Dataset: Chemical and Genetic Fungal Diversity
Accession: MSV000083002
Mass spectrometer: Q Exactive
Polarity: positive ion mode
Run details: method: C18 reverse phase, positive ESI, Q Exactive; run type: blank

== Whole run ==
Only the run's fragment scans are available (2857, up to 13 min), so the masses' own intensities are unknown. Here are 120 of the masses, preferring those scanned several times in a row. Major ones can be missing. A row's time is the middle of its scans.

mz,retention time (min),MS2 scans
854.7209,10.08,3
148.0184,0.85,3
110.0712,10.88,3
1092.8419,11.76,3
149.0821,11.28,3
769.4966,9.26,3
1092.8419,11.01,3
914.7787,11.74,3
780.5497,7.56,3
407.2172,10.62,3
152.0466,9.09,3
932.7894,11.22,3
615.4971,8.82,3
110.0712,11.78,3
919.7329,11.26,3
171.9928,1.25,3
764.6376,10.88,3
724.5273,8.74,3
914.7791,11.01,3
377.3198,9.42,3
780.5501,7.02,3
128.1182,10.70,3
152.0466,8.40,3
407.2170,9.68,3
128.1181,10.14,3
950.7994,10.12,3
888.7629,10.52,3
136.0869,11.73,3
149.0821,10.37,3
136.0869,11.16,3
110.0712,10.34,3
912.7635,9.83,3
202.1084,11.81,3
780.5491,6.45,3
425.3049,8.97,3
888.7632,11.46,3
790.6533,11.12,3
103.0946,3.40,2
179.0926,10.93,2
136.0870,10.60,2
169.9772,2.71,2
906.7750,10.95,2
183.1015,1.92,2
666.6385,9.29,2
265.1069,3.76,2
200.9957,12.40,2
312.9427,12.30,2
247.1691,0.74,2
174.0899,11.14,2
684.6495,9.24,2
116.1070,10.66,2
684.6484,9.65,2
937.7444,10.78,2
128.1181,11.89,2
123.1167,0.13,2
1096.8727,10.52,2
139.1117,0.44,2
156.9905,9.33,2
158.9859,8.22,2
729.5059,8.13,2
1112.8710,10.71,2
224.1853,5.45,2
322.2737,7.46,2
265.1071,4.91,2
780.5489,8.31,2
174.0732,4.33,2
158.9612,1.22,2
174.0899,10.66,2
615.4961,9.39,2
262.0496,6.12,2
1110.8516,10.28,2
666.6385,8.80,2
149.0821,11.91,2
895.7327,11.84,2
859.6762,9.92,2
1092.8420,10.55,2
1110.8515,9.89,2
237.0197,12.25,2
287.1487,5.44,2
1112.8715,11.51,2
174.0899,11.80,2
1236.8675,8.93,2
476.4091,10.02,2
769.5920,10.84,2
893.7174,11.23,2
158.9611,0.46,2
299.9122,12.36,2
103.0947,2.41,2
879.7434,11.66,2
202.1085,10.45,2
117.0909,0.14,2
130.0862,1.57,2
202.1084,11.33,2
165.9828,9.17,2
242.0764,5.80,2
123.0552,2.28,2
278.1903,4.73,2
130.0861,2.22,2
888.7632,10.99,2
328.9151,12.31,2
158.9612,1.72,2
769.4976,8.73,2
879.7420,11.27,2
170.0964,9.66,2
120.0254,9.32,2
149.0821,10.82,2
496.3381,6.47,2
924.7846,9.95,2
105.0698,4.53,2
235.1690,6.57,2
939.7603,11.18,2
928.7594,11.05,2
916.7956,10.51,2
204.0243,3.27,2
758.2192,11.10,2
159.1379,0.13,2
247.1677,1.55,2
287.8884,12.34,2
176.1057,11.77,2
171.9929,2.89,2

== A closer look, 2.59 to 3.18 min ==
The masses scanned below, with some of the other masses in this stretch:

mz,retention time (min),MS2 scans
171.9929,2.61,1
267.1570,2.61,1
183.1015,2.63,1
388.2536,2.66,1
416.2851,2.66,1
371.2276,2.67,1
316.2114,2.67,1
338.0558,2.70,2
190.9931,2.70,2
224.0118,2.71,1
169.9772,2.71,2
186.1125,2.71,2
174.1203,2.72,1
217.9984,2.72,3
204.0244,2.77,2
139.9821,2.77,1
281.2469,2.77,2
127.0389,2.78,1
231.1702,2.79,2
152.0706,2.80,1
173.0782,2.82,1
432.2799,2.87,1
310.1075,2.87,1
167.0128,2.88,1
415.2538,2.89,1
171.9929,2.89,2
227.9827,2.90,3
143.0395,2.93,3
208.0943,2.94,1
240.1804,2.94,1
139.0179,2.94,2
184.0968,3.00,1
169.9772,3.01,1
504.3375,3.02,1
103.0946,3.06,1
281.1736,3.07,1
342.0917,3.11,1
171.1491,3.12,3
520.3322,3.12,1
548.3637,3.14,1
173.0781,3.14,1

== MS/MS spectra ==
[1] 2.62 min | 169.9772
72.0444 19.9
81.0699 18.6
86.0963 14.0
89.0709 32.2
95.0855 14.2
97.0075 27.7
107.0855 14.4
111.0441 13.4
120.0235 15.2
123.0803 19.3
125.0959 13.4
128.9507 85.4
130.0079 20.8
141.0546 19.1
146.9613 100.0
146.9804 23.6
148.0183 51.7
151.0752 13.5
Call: No formula scored well. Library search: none.

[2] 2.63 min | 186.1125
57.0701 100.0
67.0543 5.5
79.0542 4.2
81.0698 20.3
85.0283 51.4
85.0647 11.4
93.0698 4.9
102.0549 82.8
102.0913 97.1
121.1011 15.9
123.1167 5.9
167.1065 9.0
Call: Precursor loses C5H7NO3 to 57.0701. C9H16NO3+; most likely C9H15NO3 as [M+H]+. No structure assigned. (p = 0.83).
Possible structures for C9H15NO3 [M+H]+ (probability): CC(=O)CC(=O)NC(=O)CC(C)C (in silico): 7% | 2-methyl-N-(3-oxobutanoyl)butanamide, CCC(C)C(=O)NC(=O)CC(C)=O: 6% | N-(3-oxobutanoyl)pentanamide, CCCCC(=O)NC(=O)CC(C)=O: 4% | not listed: 83%

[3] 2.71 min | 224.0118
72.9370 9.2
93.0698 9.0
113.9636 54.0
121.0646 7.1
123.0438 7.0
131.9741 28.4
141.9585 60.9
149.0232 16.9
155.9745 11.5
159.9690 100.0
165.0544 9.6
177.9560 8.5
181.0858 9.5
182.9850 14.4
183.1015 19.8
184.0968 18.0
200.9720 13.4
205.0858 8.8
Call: Likely iron adduct ion: FeC7H10N3O2+. (p = 0.88)

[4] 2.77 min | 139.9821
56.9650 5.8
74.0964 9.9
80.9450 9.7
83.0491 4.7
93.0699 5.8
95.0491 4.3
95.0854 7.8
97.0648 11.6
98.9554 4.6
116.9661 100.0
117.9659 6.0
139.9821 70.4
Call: No formula scored well. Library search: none.

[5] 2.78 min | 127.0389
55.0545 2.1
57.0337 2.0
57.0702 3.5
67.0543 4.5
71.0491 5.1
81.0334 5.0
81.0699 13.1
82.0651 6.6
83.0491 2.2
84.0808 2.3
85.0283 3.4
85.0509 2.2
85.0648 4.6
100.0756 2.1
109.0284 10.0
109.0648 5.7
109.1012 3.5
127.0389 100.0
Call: Precursor loses H2O to 109.0284, C2H2O to 85.0283, CO2 to 83.0491, CH2O2 to 81.0334. Fragments with one fitting formula: 109.0284 C6H5O2+, 85.0283 C4H5O2+, 81.0334 C5H5O+, 71.0491 C4H7O+, 67.0543 C5H7+. No formula scored well. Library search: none.

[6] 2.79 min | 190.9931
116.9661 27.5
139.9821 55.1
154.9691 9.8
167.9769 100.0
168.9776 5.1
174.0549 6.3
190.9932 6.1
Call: Reads as inorganic or metal-containing ion. (p = 0.80)

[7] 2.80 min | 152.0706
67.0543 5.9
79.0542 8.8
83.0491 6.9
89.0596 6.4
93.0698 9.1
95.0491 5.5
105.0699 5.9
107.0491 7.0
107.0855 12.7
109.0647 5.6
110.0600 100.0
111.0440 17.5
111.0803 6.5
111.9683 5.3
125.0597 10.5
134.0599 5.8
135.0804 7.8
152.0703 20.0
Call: Precursor loses HCN to 125.0597, C2H2O to 110.0600. C8H10NO2+; most likely C8H9NO2 as [M+H]+. No structure assigned. (p = 0.77).
Possible structures for C8H9NO2 [M+H]+ (probability): Acetaminophen, CC(=O)Nc1ccc(O)cc1: 34% | 2-Acetamidophenol, CC(=O)Nc1ccccc1O: 14% | 3-Acetamidophenol, CC(=O)Nc1cccc(O)c1: 8% | not listed: 44%

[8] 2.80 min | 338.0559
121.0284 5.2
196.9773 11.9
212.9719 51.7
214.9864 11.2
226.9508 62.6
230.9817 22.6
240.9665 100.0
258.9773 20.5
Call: Reads as inorganic or metal-containing ion. (p = 0.80)

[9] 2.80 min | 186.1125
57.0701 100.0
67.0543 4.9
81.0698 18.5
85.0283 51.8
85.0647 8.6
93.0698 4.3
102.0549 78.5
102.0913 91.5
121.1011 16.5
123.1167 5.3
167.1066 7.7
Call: Precursor loses C5H7NO3 to 57.0701. C9H16NO3+; most likely C9H15NO3 as [M+H]+. No structure assigned. (p = 0.83).
Possible structures for C9H15NO3 [M+H]+ (probability): CC(=O)CC(=O)NC(=O)CC(C)C (in silico): 7% | 2-methyl-N-(3-oxobutanoyl)butanamide, CCC(C)C(=O)NC(=O)CC(C)=O: 6% | N-(3-oxobutanoyl)pentanamide, CCCCC(=O)NC(=O)CC(C)=O: 4% | not listed: 83%

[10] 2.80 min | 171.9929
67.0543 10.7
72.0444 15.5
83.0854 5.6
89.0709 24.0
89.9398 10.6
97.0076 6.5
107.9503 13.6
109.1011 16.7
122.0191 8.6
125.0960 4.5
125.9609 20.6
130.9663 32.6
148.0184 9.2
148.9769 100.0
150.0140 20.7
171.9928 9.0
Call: Reads as inorganic or metal-containing ion. (p = 0.80)

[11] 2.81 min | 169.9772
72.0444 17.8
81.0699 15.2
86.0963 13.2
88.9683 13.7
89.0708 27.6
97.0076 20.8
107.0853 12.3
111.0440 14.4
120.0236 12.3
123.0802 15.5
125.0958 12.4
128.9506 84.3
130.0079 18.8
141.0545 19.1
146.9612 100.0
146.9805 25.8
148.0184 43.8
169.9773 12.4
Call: No formula scored well. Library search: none.

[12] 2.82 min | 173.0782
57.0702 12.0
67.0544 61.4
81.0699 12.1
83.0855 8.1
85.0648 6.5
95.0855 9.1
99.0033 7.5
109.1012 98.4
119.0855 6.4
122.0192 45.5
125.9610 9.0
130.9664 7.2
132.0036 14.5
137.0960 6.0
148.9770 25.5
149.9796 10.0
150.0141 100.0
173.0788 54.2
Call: Ion formula probably C6H14NaO4+. This spectrum alone may not be enough to confirm it. Much of the strong signal is not assigned to this ion.

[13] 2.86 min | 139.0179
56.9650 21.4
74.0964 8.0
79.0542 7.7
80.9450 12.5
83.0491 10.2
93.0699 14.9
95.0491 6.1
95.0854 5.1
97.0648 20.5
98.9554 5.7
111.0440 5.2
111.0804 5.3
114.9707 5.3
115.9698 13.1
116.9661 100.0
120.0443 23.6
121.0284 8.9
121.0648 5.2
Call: No formula scored well. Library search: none.

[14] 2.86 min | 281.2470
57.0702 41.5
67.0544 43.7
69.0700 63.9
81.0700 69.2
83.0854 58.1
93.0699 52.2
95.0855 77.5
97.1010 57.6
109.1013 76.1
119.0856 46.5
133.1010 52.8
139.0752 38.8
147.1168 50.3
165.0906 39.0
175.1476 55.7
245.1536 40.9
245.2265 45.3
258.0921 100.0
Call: Precursor loses 2 H2O to 245.2265. The ion is C18H33O2+. (p = 1.00)

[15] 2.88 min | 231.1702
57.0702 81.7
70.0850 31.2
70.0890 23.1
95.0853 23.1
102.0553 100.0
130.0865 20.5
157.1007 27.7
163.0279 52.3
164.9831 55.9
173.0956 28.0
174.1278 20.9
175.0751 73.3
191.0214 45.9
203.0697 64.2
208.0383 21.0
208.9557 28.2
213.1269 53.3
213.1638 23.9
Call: Ion formula probably C11H23N2O3+.

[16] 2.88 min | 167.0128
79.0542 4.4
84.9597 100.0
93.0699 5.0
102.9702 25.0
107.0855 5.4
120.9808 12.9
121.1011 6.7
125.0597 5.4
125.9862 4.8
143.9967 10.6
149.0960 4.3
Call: Reads as inorganic or metal-containing ion. (p = 0.80)

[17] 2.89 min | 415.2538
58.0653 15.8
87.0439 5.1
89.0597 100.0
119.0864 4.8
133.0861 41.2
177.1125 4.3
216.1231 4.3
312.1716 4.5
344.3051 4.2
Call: [M+H]+ of C18H38O10, probably Nonaethylene glycol, OCCOCCOCCOCCOCCOCCOCCOCCOCCO. (p = 0.90).
Possible structures for C18H38O10 [M+H]+ (probability): Nonaethylene glycol, OCCOCCOCCOCCOCCOCCOCCOCCOCCO: 90% | not listed: 10%

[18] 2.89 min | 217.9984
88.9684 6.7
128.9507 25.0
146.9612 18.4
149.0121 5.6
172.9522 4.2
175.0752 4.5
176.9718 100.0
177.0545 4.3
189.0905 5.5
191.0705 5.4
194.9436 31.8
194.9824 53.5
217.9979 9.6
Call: Reads as inorganic or metal-containing ion. (p = 0.80)

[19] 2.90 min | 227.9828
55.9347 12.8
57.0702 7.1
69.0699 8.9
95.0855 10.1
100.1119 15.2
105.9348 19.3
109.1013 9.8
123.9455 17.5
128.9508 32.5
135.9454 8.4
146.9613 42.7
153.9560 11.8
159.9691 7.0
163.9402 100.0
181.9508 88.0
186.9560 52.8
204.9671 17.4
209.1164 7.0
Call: Reads as inorganic or metal-containing ion. (p = 0.80)

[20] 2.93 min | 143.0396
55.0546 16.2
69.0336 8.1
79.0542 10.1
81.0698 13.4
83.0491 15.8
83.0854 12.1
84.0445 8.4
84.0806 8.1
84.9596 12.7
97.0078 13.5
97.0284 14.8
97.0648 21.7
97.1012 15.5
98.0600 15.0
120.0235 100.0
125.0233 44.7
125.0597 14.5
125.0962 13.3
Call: Fragments with one fitting formula: 98.0600 C5H8NO+, 97.0648 C6H9O+, 83.0491 C5H7O+, 81.0698 C6H9+, 79.0542 C6H7+. No formula scored well. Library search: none.

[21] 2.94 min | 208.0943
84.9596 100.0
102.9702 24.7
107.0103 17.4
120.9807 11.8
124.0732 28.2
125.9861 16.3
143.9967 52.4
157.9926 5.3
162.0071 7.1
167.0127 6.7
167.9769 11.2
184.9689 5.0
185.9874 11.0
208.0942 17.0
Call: Ion formula probably C9H15NNaO3+. This ion alone may not settle the call. Much of the strong signal is not assigned to this ion.

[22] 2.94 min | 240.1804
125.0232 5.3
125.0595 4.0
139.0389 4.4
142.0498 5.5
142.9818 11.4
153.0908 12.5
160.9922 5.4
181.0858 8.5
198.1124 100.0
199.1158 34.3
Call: Ion formula probably C10H26NO5+. This scan alone may not settle the call. Much of the strong signal is not assigned to this ion.

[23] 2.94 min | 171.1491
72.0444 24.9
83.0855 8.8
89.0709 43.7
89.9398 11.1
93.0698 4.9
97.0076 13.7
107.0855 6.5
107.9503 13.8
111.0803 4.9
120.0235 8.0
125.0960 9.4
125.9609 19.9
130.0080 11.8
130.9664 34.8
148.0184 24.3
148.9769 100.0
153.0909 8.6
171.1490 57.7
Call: Ion formula probably C9H19N2O+. Much of the strong signal is not assigned to this ion.

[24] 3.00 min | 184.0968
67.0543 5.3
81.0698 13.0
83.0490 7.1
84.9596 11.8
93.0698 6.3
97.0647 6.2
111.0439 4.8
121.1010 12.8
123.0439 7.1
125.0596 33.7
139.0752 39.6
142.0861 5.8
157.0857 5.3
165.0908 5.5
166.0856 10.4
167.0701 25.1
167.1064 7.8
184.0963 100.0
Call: The ion is C9H14NO3+. (p = 1.00)

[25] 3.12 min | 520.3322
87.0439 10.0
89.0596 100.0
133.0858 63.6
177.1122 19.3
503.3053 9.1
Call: Peaks explained: 177.1122 C8H17O4+, 133.0858 C6H13O3+, 89.0596 C4H9O2+. Level 2: undecaethylene glycol | C22H46O12 | [M+NH4]+ | OCCOCCOCCOCCOCCOCCOCCOCCOCCOCCOCCO Isomers are not excluded.

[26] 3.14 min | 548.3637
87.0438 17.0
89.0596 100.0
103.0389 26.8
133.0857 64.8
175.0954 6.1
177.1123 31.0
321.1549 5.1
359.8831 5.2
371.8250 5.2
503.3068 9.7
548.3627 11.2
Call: Assigned product ions: 133.0857 C6H13O3+, 89.0596 C4H9O2+. C24H54NO12+; most likely C24H50O12 as [M+NH4]+. No structure assigned. (p = 0.94)

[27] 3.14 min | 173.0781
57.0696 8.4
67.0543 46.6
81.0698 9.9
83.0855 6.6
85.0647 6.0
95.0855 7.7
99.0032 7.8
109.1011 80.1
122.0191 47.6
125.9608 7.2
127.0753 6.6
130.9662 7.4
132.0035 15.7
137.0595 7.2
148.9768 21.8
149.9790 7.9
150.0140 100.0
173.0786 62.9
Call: Ion formula probably C6H14NaO4+. This spectrum alone may not be enough to confirm it. Much of the strong signal is not assigned to this ion.

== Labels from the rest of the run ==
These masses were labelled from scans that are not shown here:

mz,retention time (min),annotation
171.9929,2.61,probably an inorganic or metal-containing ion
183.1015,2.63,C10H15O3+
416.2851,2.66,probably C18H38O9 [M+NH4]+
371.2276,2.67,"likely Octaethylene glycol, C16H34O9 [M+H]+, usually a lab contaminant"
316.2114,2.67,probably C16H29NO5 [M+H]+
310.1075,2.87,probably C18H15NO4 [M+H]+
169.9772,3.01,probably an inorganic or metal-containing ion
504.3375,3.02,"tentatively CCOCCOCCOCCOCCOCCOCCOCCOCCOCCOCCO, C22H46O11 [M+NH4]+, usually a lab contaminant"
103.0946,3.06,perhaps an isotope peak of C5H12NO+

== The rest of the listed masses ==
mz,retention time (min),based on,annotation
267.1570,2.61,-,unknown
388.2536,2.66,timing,"probably [M+NH4]+ of the molecule that gives 371.2276 (likely Octaethylene glycol), usually a lab contaminant"
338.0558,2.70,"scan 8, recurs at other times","probably an inorganic or metal-containing ion (perhaps background, or a peak's tail)"
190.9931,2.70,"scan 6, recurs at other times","probably an inorganic or metal-containing ion (perhaps background, or a peak's tail)"
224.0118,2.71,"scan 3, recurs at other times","probably an iron adduct ion (perhaps background, or a peak's tail)"
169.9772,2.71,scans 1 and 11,unknown
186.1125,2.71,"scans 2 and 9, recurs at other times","probably C9H15NO3 [M+H]+ (perhaps background, or a peak's tail)"
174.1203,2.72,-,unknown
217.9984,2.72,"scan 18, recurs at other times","probably an inorganic or metal-containing ion (perhaps background, or a peak's tail)"
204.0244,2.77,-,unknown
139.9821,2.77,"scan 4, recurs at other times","unknown (perhaps background, or a peak's tail)"
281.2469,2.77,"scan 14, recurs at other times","C18H33O2+ (perhaps background, or a peak's tail)"
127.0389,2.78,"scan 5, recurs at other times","unknown (perhaps background, or a peak's tail)"
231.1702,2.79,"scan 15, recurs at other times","tentatively C11H23N2O3+ (perhaps background, or a peak's tail)"
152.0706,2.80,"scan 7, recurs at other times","probably C8H9NO2 [M+H]+ (perhaps background, or a peak's tail)"
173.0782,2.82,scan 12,tentatively C6H14NaO4+ (the spectrum may be mixed)
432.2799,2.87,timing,"probably [M+NH4]+ of the molecule that gives 415.2538 (likely Nonaethylene glycol), usually a lab contaminant"
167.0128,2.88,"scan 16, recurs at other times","probably an inorganic or metal-containing ion (perhaps background, or a peak's tail)"
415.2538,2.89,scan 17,"likely Nonaethylene glycol, C18H38O10 [M+H]+, usually a lab contaminant"
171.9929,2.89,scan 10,probably an inorganic or metal-containing ion
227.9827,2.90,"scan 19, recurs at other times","probably an inorganic or metal-containing ion (perhaps background, or a peak's tail)"
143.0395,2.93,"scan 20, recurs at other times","unknown (perhaps background, or a peak's tail)"
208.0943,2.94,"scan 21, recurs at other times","tentatively C9H15NNaO3+ (the spectrum may be mixed) (perhaps background, or a peak's tail)"
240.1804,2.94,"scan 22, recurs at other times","tentatively C10H26NO5+ (the spectrum may be mixed) (perhaps background, or a peak's tail)"
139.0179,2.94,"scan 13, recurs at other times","unknown (perhaps background, or a peak's tail)"
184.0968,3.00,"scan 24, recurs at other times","C9H14NO3+ (perhaps background, or a peak's tail)"
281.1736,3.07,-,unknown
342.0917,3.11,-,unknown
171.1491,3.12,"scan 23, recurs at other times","tentatively C9H19N2O+ (the spectrum may be mixed) (perhaps background, or a peak's tail)"
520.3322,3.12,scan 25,"putatively undecaethylene glycol, C22H46O12 [M+NH4]+, usually a lab contaminant"
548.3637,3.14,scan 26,probably C24H50O12 [M+NH4]+
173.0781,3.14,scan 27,tentatively C6H14NaO4+ (the spectrum may be mixed)

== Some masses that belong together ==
- At 2.67 min, 2 masses probably come from one molecule, likely Octaethylene glycol (C16H34O9), usually a lab contaminant: 371.2276 [M+H]+ and 388.2536 [M+NH4]+.
- At 2.89 min, 2 masses probably come from one molecule, likely Nonaethylene glycol (C18H38O10), usually a lab contaminant: 415.2538 [M+H]+ and 432.2799 [M+NH4]+.